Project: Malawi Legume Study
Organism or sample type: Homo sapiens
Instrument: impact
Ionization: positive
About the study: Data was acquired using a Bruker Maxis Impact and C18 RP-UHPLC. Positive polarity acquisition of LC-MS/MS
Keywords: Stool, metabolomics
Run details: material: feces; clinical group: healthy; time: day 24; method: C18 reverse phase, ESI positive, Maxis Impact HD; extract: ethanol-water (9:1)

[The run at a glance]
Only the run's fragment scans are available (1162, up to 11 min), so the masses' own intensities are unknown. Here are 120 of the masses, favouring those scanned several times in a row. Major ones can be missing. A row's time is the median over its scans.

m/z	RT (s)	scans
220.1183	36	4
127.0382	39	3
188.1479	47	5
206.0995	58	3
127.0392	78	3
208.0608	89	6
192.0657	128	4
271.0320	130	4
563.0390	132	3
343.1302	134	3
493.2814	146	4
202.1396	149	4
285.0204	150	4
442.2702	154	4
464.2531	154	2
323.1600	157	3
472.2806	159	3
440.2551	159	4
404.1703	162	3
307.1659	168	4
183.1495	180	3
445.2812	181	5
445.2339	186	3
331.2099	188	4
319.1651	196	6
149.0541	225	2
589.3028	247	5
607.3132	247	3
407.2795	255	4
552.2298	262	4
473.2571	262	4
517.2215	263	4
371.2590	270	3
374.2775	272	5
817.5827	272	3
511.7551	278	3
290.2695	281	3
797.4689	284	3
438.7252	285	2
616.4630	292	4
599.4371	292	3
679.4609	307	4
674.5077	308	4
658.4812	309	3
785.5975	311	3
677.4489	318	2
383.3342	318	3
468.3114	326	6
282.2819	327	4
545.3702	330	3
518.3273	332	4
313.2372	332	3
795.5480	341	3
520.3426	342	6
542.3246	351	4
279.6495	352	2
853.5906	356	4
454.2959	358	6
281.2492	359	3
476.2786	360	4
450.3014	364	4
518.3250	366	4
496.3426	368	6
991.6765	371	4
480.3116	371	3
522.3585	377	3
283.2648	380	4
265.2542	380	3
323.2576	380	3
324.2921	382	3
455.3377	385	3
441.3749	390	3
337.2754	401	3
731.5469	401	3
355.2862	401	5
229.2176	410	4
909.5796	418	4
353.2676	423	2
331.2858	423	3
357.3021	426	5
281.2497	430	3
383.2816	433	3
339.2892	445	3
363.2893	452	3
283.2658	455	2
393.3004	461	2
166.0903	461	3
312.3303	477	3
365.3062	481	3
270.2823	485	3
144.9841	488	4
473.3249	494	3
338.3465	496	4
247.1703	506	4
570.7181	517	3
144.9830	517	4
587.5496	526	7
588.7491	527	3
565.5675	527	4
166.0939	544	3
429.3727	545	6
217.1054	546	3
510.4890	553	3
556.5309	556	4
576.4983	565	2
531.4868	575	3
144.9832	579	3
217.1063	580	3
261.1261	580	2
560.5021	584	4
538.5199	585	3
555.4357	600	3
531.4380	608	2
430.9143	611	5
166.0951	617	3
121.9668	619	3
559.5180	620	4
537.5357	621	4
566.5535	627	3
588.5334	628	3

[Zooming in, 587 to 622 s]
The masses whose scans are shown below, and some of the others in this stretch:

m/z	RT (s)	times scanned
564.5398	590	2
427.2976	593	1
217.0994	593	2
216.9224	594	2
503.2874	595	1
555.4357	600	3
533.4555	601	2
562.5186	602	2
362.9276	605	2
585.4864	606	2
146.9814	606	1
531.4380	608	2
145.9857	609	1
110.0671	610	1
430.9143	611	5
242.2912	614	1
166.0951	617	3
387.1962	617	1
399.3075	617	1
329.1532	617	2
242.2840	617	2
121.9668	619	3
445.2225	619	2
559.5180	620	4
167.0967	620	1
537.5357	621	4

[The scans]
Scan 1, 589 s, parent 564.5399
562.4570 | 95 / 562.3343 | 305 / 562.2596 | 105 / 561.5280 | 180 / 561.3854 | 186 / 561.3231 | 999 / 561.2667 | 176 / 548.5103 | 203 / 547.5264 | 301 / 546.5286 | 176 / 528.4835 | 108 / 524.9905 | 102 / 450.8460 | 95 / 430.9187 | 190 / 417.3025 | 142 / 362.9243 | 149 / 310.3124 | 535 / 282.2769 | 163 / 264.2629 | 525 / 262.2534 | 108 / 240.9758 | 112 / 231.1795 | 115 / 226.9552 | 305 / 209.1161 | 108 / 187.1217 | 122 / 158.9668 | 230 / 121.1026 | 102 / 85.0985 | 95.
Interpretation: The ion is C36H70NO3+. A better scan would help confirm this. Some main peaks are unassigned, so the spectrum may be mixed.

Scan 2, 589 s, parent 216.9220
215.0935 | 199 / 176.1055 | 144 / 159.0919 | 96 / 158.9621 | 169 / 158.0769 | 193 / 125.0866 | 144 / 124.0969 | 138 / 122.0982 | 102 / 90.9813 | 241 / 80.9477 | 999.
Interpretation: Tentative composition C5H4Cl3O3+. A better scan would help confirm this.

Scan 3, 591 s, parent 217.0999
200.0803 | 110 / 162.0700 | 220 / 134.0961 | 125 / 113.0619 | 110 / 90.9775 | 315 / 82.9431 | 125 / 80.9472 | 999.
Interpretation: Likely inorganic or metal-containing ion. A better scan would help confirm this.

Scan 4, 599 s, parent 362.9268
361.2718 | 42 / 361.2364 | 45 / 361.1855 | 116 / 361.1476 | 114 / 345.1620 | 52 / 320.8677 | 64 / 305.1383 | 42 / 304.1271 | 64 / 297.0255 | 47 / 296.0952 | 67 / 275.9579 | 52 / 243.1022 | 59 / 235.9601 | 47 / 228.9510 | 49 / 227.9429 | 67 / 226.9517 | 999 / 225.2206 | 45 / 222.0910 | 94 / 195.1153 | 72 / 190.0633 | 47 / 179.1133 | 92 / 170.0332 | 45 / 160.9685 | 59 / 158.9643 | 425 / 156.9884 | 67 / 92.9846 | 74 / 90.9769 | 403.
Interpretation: Likely salt cluster ion.

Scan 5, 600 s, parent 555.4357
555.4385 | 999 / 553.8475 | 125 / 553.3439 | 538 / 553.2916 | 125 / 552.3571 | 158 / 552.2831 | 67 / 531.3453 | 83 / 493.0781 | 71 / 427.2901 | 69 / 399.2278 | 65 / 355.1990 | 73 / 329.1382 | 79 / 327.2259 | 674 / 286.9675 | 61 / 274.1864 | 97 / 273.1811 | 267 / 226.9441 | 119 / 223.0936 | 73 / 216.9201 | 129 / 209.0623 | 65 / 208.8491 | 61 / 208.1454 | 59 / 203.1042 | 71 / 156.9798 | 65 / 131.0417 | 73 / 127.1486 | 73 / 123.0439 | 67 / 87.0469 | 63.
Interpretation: Small ions: 127.1486 C9H19+. Formula: undetermined. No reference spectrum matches.

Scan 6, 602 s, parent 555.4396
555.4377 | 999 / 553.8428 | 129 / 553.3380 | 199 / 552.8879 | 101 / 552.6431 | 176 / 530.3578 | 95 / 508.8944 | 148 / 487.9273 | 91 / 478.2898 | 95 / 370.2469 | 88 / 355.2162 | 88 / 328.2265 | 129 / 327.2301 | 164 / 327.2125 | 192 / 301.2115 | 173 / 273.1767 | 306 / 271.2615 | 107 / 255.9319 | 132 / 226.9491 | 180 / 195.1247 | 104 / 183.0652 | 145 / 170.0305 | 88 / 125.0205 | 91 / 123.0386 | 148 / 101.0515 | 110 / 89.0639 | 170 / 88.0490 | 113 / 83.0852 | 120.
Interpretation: Small ions: 83.0852 C6H11+. Formula: undetermined. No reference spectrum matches.

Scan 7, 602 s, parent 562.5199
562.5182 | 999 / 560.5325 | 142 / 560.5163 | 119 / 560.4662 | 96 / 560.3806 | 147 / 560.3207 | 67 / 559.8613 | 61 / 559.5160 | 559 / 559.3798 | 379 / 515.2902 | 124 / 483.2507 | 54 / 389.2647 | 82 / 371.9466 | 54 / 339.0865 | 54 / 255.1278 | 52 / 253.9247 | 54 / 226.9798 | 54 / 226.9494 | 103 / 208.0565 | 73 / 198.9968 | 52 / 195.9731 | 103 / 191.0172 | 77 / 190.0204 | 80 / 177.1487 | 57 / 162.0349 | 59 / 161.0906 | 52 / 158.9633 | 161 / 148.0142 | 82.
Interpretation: Tentative composition C36H68NO3+. A better scan would help confirm this.

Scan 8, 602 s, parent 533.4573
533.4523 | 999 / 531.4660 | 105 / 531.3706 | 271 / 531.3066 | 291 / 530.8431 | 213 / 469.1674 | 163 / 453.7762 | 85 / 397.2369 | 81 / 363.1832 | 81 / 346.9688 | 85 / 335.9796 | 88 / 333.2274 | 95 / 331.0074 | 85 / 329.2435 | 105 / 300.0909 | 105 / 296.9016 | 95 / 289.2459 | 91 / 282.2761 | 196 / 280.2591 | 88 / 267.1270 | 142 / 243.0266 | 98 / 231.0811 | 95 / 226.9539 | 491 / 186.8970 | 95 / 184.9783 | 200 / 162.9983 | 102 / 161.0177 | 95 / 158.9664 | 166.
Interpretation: Tentative composition C32H62NaO4+. This ion alone may not settle the call. Some main peaks are unassigned, so the spectrum may be mixed.

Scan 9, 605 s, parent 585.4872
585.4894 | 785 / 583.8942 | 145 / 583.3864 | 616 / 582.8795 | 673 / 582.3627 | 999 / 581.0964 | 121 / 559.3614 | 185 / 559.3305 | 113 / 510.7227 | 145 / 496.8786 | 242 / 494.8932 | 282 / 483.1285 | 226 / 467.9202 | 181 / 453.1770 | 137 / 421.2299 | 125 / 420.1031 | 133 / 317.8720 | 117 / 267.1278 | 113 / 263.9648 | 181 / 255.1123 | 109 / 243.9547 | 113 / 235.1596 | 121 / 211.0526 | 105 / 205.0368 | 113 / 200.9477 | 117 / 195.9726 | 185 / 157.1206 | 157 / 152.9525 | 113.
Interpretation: Tentative composition C36H66NaO4+. A better scan would help confirm this. Some main peaks are unassigned, so the spectrum may be mixed.

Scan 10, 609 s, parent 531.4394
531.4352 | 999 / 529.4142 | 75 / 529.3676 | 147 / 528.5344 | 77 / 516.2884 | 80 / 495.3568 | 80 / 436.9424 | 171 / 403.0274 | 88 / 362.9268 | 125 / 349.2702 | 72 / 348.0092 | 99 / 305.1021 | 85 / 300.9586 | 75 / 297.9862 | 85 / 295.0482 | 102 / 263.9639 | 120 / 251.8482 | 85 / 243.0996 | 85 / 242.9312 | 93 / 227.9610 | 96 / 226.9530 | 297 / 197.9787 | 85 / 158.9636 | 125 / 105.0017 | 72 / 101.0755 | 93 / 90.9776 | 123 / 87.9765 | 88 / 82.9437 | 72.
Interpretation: Tentative composition C32H60NaO4+. This ion alone may not settle the call.

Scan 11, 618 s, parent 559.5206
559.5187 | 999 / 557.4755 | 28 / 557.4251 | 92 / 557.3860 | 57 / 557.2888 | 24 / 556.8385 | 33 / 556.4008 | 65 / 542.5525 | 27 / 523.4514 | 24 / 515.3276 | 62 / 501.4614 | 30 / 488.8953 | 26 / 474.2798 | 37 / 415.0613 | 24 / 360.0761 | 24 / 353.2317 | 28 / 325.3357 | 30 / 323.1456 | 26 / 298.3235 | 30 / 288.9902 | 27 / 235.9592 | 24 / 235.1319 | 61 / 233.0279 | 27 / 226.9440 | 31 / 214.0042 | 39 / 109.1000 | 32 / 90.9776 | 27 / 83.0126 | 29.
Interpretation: Tentative composition C34H68N2NaO2+. This ion alone may not settle the call.

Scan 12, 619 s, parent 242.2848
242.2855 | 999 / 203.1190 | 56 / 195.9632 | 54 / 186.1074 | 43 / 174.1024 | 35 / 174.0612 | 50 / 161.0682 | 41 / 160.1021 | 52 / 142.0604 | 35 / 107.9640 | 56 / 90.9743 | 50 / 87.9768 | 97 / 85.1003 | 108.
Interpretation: Tentative composition C16H36N+.

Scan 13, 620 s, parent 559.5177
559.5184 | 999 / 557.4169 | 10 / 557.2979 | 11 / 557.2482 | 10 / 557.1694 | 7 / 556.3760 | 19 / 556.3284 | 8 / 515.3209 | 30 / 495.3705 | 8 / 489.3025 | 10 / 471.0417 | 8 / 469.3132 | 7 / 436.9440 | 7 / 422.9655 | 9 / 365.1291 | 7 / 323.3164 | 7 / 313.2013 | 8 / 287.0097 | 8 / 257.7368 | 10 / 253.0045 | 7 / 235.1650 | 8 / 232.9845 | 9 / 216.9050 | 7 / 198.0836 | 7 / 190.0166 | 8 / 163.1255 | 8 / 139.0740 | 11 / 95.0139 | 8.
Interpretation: Tentative composition C34H68N2NaO2+. This ion alone may not settle the call.

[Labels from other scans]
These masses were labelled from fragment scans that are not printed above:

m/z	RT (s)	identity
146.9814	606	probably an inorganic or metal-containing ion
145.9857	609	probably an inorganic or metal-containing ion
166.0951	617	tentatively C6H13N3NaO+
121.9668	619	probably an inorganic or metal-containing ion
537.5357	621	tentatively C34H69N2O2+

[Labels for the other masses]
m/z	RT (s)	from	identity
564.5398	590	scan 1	probably C36H70NO3+ (the spectrum may be mixed)
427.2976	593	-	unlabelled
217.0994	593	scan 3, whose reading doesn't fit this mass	unlabelled
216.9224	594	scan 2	tentatively C5H4Cl3O3+
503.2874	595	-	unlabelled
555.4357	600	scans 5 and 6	unlabelled
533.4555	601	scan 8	tentatively C32H62NaO4+ (the spectrum may be mixed)
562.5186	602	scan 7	tentatively C36H68NO3+
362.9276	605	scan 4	probably a salt cluster ion
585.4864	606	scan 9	tentatively C36H66NaO4+ (the spectrum may be mixed)
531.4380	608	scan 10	tentatively C32H60NaO4+
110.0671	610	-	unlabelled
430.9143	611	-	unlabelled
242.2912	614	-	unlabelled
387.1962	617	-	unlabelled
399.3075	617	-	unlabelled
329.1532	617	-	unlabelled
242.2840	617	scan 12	tentatively C16H36N+
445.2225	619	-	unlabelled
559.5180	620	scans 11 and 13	tentatively C34H68N2NaO2+
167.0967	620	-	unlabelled